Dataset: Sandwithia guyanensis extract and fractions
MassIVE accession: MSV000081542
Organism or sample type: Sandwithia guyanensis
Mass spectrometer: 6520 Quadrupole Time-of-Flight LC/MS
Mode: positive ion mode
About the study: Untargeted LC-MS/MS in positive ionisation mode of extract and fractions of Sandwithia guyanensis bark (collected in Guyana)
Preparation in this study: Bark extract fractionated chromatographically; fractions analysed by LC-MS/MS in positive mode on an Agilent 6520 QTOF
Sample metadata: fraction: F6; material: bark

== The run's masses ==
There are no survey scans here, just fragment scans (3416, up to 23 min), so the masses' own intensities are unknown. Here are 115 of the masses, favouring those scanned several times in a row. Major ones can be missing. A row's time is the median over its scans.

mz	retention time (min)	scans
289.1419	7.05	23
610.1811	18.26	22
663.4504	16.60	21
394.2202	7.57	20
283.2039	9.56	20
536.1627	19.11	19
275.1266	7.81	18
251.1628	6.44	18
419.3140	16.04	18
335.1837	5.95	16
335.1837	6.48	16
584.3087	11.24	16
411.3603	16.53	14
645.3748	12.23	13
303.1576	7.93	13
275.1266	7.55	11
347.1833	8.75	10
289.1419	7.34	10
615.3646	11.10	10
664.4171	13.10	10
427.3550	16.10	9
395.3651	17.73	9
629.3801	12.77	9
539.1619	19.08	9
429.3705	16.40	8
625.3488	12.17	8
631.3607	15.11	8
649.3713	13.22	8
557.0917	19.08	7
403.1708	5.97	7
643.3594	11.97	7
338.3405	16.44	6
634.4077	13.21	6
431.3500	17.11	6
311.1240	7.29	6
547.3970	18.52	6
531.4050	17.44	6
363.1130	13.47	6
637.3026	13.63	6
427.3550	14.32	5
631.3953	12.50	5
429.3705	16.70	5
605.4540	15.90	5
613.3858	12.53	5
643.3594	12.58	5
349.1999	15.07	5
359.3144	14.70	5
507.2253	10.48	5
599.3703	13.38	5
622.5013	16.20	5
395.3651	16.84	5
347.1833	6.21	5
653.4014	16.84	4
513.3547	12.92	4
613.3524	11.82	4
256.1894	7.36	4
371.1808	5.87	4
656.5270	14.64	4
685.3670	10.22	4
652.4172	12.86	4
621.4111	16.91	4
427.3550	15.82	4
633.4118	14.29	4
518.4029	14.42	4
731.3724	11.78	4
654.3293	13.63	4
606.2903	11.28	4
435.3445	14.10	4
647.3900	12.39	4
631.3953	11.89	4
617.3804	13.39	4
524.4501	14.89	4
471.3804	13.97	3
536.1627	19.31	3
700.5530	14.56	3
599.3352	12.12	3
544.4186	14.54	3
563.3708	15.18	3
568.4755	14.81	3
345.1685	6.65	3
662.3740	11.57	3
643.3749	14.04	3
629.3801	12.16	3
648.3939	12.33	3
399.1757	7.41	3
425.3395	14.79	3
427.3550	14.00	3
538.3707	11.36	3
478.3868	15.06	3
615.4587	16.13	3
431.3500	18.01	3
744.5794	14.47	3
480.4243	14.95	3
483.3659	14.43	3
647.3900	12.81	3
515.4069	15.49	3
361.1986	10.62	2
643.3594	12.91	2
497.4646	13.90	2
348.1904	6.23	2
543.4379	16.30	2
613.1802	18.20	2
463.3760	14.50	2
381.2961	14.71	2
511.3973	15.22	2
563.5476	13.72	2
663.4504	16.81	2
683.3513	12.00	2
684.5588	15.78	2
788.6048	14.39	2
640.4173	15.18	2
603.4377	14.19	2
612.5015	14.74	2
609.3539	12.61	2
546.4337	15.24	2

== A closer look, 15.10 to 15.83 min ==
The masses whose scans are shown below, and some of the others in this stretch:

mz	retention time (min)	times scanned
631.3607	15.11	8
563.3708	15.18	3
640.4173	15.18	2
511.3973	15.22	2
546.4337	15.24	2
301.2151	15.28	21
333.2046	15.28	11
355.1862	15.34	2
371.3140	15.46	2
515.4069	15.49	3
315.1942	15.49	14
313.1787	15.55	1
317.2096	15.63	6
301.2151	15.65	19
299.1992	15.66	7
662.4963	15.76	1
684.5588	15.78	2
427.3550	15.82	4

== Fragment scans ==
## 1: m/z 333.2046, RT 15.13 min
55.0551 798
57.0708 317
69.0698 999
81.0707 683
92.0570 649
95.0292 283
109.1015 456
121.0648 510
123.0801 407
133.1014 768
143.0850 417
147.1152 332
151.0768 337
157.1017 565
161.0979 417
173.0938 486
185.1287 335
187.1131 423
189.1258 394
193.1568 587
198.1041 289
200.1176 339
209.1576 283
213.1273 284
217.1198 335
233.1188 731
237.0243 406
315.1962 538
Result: Likely formula C20H28O4 ([M+H]+, ion C20H29O4+).

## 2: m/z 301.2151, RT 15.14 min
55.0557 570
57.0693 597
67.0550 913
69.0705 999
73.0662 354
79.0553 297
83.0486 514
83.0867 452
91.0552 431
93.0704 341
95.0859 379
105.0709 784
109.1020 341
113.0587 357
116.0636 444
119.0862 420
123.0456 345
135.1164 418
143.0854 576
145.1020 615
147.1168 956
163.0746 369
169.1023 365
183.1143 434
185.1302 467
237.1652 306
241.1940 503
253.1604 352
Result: The ion is C20H29O2+.
Fragment ions:
  m/z 163.0746 C10H11O2+
  m/z 147.1168 C11H15+
  m/z 145.1020 C11H13+
  m/z 143.0854 C11H11+
  m/z 135.1164 C10H15+
  m/z 119.0862 C9H11+
  m/z 109.1020 C8H13+
  m/z 105.0709 C8H9+
  m/z 95.0859 C7H11+
  m/z 93.0704 C7H9+
  m/z 91.0552 C7H7+
  m/z 83.0486 C5H7O+
  m/z 79.0553 C6H7+
  m/z 69.0705 C5H9+
  m/z 67.0550 C5H7+
  m/z 57.0693 C4H9+

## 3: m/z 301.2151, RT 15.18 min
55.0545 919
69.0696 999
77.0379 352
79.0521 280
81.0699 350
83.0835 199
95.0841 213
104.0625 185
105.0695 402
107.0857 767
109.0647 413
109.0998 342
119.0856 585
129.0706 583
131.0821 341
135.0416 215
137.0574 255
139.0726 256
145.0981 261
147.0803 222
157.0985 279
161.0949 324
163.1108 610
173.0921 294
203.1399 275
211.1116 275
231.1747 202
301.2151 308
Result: The ion is C20H29O2+.
Fragment ions:
  m/z 301.2151 C20H29O2+ precursor
  m/z 231.1747 C16H23O+ (loss of C4H6O)
  m/z 147.0803 C10H11O+
  m/z 129.0706 C10H9+
  m/z 119.0856 C9H11+
  m/z 109.0647 C7H9O+
  m/z 107.0857 C8H11+
  m/z 105.0695 C8H9+
  m/z 104.0625 C8H8+•
  m/z 81.0699 C6H9+
  m/z 77.0379 C6H5+
  m/z 69.0696 C5H9+
  m/z 55.0545 C4H7+

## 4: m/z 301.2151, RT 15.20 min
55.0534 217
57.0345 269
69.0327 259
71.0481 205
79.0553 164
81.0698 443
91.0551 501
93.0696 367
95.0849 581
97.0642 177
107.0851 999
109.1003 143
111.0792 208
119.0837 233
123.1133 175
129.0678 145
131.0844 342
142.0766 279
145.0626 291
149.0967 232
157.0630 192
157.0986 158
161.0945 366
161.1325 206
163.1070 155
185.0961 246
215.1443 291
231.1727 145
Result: The ion is C20H29O2+.
Fragment ions:
  m/z 185.0961 C13H13O+
  m/z 161.1325 C12H17+
  m/z 149.0967 C10H13O+
  m/z 109.1003 C8H13+
  m/z 107.0851 C8H11+
  m/z 97.0642 C6H9O+
  m/z 95.0849 C7H11+
  m/z 93.0696 C7H9+
  m/z 91.0551 C7H7+
  m/z 81.0698 C6H9+
  m/z 69.0327 C4H5O+
  m/z 57.0345 C3H5O+
  m/z 55.0534 C4H7+
Candidates for C20H28O2 [M+H]+, with the chance of each:
  Etynodiol, C#CC1(O)CCC2C3CCC4=CC(O)CCC4C3CCC21C, p=0.23
  Norgesterone, C=CC1(O)CCC2C3CCC4=C(CCC(=O)C4)C3CCC21C, p=0.11
  not listed, p=0.66

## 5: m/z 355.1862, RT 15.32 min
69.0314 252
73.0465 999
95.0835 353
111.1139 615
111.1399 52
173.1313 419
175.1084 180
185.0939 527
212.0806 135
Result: The ion is C20H28NaO4+. This ion alone may not settle the call.

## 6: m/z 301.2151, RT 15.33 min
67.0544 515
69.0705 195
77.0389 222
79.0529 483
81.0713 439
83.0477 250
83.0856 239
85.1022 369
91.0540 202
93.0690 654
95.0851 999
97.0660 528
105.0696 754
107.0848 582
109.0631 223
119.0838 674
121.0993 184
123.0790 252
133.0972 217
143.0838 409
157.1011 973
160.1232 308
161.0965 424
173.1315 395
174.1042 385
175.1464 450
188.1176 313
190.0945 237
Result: The ion is C20H29O2+.
Fragment ions:
  m/z 174.1042 C12H14O+•
  m/z 161.0965 C11H13O+
  m/z 157.1011 C12H13+
  m/z 107.0848 C8H11+
  m/z 105.0696 C8H9+
  m/z 95.0851 C7H11+
  m/z 93.0690 C7H9+
  m/z 91.0540 C7H7+
  m/z 85.1022 C6H13+
  m/z 83.0856 C6H11+
  m/z 77.0389 C6H5+
  m/z 69.0705 C5H9+
  m/z 67.0544 C5H7+

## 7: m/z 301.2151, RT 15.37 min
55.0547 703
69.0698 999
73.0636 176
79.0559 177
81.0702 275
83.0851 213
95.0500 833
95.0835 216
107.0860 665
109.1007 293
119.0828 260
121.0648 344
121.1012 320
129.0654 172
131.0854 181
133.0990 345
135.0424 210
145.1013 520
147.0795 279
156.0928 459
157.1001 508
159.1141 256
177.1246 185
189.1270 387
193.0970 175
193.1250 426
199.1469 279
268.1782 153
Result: The ion is C20H29O2+.
Fragment ions:
  m/z 189.1270 C13H17O+
  m/z 156.0928 C12H12+•
  m/z 147.0795 C10H11O+
  m/z 145.1013 C11H13+
  m/z 131.0854 C10H11+
  m/z 121.0648 C8H9O+
  m/z 109.1007 C8H13+
  m/z 107.0860 C8H11+
  m/z 95.0500 C6H7O+
  m/z 83.0851 C6H11+
  m/z 81.0702 C6H9+
  m/z 69.0698 C5H9+
  m/z 55.0547 C4H7+

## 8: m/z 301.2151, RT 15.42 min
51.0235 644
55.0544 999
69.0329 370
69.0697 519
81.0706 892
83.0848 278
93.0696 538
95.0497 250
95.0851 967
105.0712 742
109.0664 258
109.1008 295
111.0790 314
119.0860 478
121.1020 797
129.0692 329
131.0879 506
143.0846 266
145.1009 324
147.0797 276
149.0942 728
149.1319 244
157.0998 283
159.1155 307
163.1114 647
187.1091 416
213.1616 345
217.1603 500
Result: The ion is C20H29O2+.
Fragment ions:
  m/z 163.1114 C11H15O+
  m/z 149.1319 C11H17+
  m/z 147.0797 C10H11O+
  m/z 145.1009 C11H13+
  m/z 129.0692 C10H9+
  m/z 119.0860 C9H11+
  m/z 109.1008 C8H13+
  m/z 95.0851 C7H11+
  m/z 95.0497 C6H7O+
  m/z 93.0696 C7H9+
  m/z 83.0848 C6H11+
  m/z 81.0706 C6H9+
  m/z 69.0697 C5H9+
  m/z 69.0329 C4H5O+
  m/z 55.0544 C4H7+
  m/z 51.0235 C4H3+

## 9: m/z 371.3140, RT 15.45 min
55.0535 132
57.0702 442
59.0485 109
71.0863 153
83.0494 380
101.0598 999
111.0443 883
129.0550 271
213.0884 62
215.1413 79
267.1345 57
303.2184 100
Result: Likely formula C22H42O4 ([M+H]+, ion C22H43O4+). Class: Fatty Acyls.
Fragment ions:
  m/z 129.0550 C6H9O3+
  m/z 111.0443 C6H7O2+
  m/z 101.0598 C5H9O2+
  m/z 83.0494 C5H7O+
  m/z 71.0863 C5H11+
  m/z 59.0485 C3H7O+
  m/z 57.0702 C4H9+
  m/z 55.0535 C4H7+

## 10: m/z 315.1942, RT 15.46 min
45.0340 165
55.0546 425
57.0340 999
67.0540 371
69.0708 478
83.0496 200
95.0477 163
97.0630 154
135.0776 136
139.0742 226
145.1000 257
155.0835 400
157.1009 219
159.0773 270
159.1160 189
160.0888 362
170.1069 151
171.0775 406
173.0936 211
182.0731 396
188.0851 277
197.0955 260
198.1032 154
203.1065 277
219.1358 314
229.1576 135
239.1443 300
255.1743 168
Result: The ion is C20H27O3+.
Fragment ions:
  m/z 255.1743 C18H23O+ (loss of C2H4O2)
  m/z 203.1065 C13H15O2+
  m/z 198.1032 C14H14O+•
  m/z 197.0955 C14H13O+
  m/z 182.0731 C13H10O+•
  m/z 160.0888 C11H12O+•
  m/z 159.1160 C12H15+
  m/z 157.1009 C12H13+
  m/z 83.0496 C5H7O+
  m/z 69.0708 C5H9+
  m/z 67.0540 C5H7+
  m/z 57.0340 C3H5O+
  m/z 55.0546 C4H7+
  m/z 45.0340 C2H5O+

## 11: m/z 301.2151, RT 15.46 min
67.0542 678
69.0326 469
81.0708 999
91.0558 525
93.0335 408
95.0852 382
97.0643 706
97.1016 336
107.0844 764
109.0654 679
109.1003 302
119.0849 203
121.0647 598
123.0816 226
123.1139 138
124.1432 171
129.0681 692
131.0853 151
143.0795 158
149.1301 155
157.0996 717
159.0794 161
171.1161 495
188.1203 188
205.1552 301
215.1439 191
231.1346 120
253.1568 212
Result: The ion is C20H29O2+.
Fragment ions:
  m/z 215.1439 C15H19O+ (loss of C5H10O)
  m/z 188.1203 C13H16O+•
  m/z 171.1161 C13H15+
  m/z 131.0853 C10H11+
  m/z 121.0647 C8H9O+
  m/z 119.0849 C9H11+
  m/z 109.1003 C8H13+
  m/z 109.0654 C7H9O+
  m/z 97.1016 C7H13+
  m/z 97.0643 C6H9O+
  m/z 95.0852 C7H11+
  m/z 93.0335 C6H5O+
  m/z 81.0708 C6H9+
  m/z 69.0326 C4H5O+
  m/z 67.0542 C5H7+
Candidates for C20H28O2 [M+H]+, with the chance of each:
  CC12CCC(=O)C=C1CCC1C2CCC2(C)C(O)CC3CC312, p=0.13
  Nordinone, CC1(C)CCC2=C1CC(O)C1C2CCC2=CC(=O)CCC21C, p=0.05
  Methandrostenolone, CC12C=CC(=O)C=C1CCC1C2CCC2(C)C1CCC2(C)O, p=0.05
  not listed, p=0.77

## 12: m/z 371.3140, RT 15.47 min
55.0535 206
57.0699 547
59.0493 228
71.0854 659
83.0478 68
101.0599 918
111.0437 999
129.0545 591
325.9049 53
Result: Likely formula C22H42O4 ([M+H]+, ion C22H43O4+). Class: Fatty Acyls.
Fragment ions:
  m/z 129.0545 C6H9O3+
  m/z 111.0437 C6H7O2+
  m/z 101.0599 C5H9O2+
  m/z 71.0854 C5H11+
  m/z 59.0493 C3H7O+
  m/z 57.0699 C4H9+
  m/z 55.0535 C4H7+

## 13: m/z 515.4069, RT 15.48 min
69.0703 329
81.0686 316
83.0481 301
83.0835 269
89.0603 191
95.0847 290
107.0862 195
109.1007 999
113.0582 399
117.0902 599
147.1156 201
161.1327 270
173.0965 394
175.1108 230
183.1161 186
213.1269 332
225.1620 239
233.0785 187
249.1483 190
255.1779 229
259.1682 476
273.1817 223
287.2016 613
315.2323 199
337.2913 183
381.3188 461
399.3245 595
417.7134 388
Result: The ion is C33H55O4+.
Fragment ions:
  m/z 399.3245 C27H43O2+
  m/z 315.2323 C21H31O2+
  m/z 287.2016 C19H27O2+
  m/z 259.1682 C17H23O2+
  m/z 249.1483 C15H21O3+
  m/z 213.1269 C15H17O+
  m/z 183.1161 C14H15+
  m/z 175.1108 C12H15O+
  m/z 173.0965 C12H13O+
  m/z 161.1327 C12H17+
  m/z 117.0902 C6H13O2+
  m/z 109.1007 C8H13+
  m/z 107.0862 C8H11+
  m/z 95.0847 C7H11+
  m/z 69.0703 C5H9+

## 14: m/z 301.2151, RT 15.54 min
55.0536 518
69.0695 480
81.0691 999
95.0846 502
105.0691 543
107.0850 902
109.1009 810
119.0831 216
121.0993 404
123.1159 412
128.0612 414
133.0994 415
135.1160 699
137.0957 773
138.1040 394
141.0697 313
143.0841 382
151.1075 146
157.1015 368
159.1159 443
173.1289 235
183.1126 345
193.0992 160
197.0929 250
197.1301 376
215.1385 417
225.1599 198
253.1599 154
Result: The ion is C20H29O2+. Class: Prenol lipids.
Fragment ions:
  m/z 253.1599 C18H21O+
  m/z 157.1015 C12H13+
  m/z 141.0697 C11H9+
  m/z 137.0957 C9H13O+
  m/z 135.1160 C10H15+
  m/z 128.0612 C10H8+•
  m/z 123.1159 C9H15+
  m/z 109.1009 C8H13+
  m/z 107.0850 C8H11+
  m/z 105.0691 C8H9+
  m/z 81.0691 C6H9+
  m/z 69.0695 C5H9+
  m/z 55.0536 C4H7+

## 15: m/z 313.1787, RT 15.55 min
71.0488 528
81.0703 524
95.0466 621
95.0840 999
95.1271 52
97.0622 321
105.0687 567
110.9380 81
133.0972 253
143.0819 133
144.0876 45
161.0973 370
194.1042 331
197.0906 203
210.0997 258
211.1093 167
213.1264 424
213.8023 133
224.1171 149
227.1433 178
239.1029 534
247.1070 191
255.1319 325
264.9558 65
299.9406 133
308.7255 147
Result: Tentative composition C20H25O3+. Some main peaks are unassigned, so the spectrum may be mixed.

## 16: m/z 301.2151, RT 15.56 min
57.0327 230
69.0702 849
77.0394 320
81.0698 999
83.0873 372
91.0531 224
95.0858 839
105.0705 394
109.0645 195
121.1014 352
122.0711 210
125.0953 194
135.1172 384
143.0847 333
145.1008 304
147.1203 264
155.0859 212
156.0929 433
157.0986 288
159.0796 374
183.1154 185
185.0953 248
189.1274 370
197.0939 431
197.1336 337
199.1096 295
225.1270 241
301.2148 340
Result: The ion is C20H29O2+.
Fragment ions:
  m/z 301.2148 C20H29O2+ precursor
  m/z 189.1274 C13H17O+
  m/z 185.0953 C13H13O+
  m/z 159.0796 C11H11O+
  m/z 156.0929 C12H12+•
  m/z 155.0859 C12H11+
  m/z 145.1008 C11H13+
  m/z 143.0847 C11H11+
  m/z 135.1172 C10H15+
  m/z 125.0953 C8H13O+
  m/z 109.0645 C7H9O+
  m/z 105.0705 C8H9+
  m/z 95.0858 C7H11+
  m/z 81.0698 C6H9+
  m/z 77.0394 C6H5+
  m/z 69.0702 C5H9+
  m/z 57.0327 C3H5O+

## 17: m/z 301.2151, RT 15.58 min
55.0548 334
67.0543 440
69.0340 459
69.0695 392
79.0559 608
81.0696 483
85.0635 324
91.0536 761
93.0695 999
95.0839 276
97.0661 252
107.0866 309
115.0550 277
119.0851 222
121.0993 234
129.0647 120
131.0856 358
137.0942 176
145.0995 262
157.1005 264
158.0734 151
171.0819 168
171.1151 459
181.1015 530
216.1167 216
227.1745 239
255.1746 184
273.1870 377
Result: The ion is C20H29O2+.
Fragment ions:
  m/z 255.1746 C18H23O+ (loss of C2H6O)
  m/z 158.0734 C11H10O+•
  m/z 157.1005 C12H13+
  m/z 131.0856 C10H11+
  m/z 119.0851 C9H11+
  m/z 115.0550 C9H7+
  m/z 93.0695 C7H9+
  m/z 91.0536 C7H7+
  m/z 81.0696 C6H9+
  m/z 69.0695 C5H9+
  m/z 69.0340 C4H5O+
  m/z 67.0543 C5H7+
  m/z 55.0548 C4H7+

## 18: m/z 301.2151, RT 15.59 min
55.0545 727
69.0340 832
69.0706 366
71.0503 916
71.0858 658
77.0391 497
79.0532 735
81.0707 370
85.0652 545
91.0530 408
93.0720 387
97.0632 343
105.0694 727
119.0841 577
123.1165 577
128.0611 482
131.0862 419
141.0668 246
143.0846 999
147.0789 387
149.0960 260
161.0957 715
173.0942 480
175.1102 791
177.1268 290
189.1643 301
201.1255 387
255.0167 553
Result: The ion is C20H29O2+.
Fragment ions:
  m/z 189.1643 C14H21+
  m/z 177.1268 C12H17O+
  m/z 161.0957 C11H13O+
  m/z 149.0960 C10H13O+
  m/z 143.0846 C11H11+
  m/z 131.0862 C10H11+
  m/z 123.1165 C9H15+
  m/z 105.0694 C8H9+
  m/z 85.0652 C5H9O+
  m/z 81.0707 C6H9+
  m/z 77.0391 C6H5+
  m/z 71.0858 C5H11+
  m/z 69.0706 C5H9+
  m/z 69.0340 C4H5O+
  m/z 55.0545 C4H7+

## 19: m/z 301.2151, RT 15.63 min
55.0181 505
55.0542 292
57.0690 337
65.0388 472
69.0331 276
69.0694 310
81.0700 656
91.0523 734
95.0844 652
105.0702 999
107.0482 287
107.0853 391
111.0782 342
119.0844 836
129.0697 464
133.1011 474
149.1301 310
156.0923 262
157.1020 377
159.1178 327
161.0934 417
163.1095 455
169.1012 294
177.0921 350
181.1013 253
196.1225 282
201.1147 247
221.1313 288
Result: The ion is C20H29O2+.
Fragment ions:
  m/z 169.1012 C13H13+
  m/z 159.1178 C12H15+
  m/z 157.1020 C12H13+
  m/z 133.1011 C10H13+
  m/z 129.0697 C10H9+
  m/z 107.0853 C8H11+
  m/z 105.0702 C8H9+
  m/z 81.0700 C6H9+
  m/z 69.0694 C5H9+
  m/z 69.0331 C4H5O+
  m/z 65.0388 C5H5+
  m/z 57.0690 C4H9+
  m/z 55.0542 C4H7+
  m/z 55.0181 C3H3O+

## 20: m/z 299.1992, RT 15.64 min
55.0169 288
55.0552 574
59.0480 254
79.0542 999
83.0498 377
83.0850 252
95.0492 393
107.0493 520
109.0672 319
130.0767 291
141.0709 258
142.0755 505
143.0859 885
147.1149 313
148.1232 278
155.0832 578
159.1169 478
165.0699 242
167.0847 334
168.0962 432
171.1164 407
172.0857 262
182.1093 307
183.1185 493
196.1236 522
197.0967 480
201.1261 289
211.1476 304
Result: The ion is C20H27O2+.
Fragment ions:
  m/z 211.1476 C16H19+ (loss of C4H8O2)
  m/z 197.0967 C14H13O+
  m/z 182.1093 C14H14+•
  m/z 171.1164 C13H15+
  m/z 167.0847 C13H11+
  m/z 159.1169 C12H15+
  m/z 143.0859 C11H11+
  m/z 141.0709 C11H9+
  m/z 107.0493 C7H7O+
  m/z 95.0492 C6H7O+
  m/z 83.0850 C6H11+
  m/z 83.0498 C5H7O+
  m/z 79.0542 C6H7+
  m/z 55.0552 C4H7+
  m/z 55.0169 C3H3O+
Candidates for C20H26O2 [M+H]+, with the chance of each:
  Norethindrone, C#CC1(O)CCC2C3CCC4=CC(=O)CCC4C3CCC21C, p=0.24
  not listed, p=0.76

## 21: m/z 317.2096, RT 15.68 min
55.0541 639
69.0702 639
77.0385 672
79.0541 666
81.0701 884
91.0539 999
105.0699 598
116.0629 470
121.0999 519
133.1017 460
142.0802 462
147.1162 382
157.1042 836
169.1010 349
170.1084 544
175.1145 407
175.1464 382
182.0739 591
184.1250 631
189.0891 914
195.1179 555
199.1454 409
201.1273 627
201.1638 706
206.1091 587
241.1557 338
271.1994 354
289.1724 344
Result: The ion is C20H29O3+.
Fragment ions:
  m/z 201.1638 C15H21+
  m/z 201.1273 C14H17O+
  m/z 184.1250 C14H16+•
  m/z 170.1084 C13H14+•
  m/z 169.1010 C13H13+
  m/z 147.1162 C11H15+
  m/z 133.1017 C10H13+
  m/z 116.0629 C9H8+•
  m/z 105.0699 C8H9+
  m/z 91.0539 C7H7+
  m/z 81.0701 C6H9+
  m/z 79.0541 C6H7+
  m/z 77.0385 C6H5+
  m/z 69.0702 C5H9+
  m/z 55.0541 C4H7+
Candidates for C20H28O3 [M+H]+, with the chance of each:
  hydroxyretinoate, CC(C=CC1=C(C)C(O)CCC1(C)C)=CC=CC(C)=CC(=O)O, p=0.15
  not listed, p=0.85

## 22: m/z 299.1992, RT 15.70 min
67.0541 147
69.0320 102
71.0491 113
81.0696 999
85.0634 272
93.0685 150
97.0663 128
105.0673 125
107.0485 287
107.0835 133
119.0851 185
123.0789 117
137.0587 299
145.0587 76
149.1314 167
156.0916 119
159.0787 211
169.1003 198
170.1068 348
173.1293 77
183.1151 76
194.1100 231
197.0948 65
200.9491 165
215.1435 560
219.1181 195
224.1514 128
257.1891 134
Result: The ion is C20H27O2+.
Fragment ions:
  m/z 257.1891 C18H25O+ (loss of C2H2O)
  m/z 215.1435 C15H19O+ (loss of C5H8O)
  m/z 194.1100 C15H14+•
  m/z 169.1003 C13H13+
  m/z 119.0851 C9H11+
  m/z 107.0485 C7H7O+
  m/z 81.0696 C6H9+
  m/z 71.0491 C4H7O+
  m/z 67.0541 C5H7+

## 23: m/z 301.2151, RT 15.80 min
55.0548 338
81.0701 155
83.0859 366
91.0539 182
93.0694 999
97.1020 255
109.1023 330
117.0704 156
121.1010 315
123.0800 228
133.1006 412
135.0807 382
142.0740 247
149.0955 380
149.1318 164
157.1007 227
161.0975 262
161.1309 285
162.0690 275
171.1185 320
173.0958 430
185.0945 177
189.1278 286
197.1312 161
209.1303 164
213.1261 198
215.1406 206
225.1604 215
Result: The ion is C20H29O2+.
Fragment ions:
  m/z 189.1278 C13H17O+
  m/z 173.0958 C12H13O+
  m/z 157.1007 C12H13+
  m/z 149.1318 C11H17+
  m/z 149.0955 C10H13O+
  m/z 135.0807 C9H11O+
  m/z 133.1006 C10H13+
  m/z 123.0800 C8H11O+
  m/z 117.0704 C9H9+
  m/z 97.1020 C7H13+
  m/z 93.0694 C7H9+
  m/z 91.0539 C7H7+
  m/z 83.0859 C6H11+
  m/z 81.0701 C6H9+
  m/z 55.0548 C4H7+

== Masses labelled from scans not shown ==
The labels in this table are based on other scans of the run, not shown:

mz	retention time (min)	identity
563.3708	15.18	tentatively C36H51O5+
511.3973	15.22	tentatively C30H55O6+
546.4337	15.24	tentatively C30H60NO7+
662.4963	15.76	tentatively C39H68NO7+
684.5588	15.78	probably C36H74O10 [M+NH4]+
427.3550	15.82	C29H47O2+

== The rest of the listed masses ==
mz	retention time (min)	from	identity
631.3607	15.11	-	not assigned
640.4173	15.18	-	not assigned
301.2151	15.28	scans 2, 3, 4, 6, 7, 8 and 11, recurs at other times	C20H29O2+ (perhaps background, or a peak's tail)
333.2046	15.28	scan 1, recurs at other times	probably C20H28O4 [M+H]+ (perhaps background, or a peak's tail)
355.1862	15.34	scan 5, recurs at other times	probably C20H28NaO4+ (perhaps background, or a peak's tail)
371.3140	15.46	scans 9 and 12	probably C22H42O4 [M+H]+
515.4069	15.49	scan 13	C33H55O4+
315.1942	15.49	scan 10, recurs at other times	C20H27O3+ (perhaps background, or a peak's tail)
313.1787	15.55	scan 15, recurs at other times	tentatively C20H25O3+ (the spectrum may be mixed) (perhaps background, or a peak's tail)
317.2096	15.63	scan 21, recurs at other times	C20H29O3+ (perhaps background, or a peak's tail)
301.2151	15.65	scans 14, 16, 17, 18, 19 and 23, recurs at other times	C20H29O2+ (perhaps background, or a peak's tail)
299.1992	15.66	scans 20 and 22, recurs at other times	C20H27O2+ (perhaps background, or a peak's tail)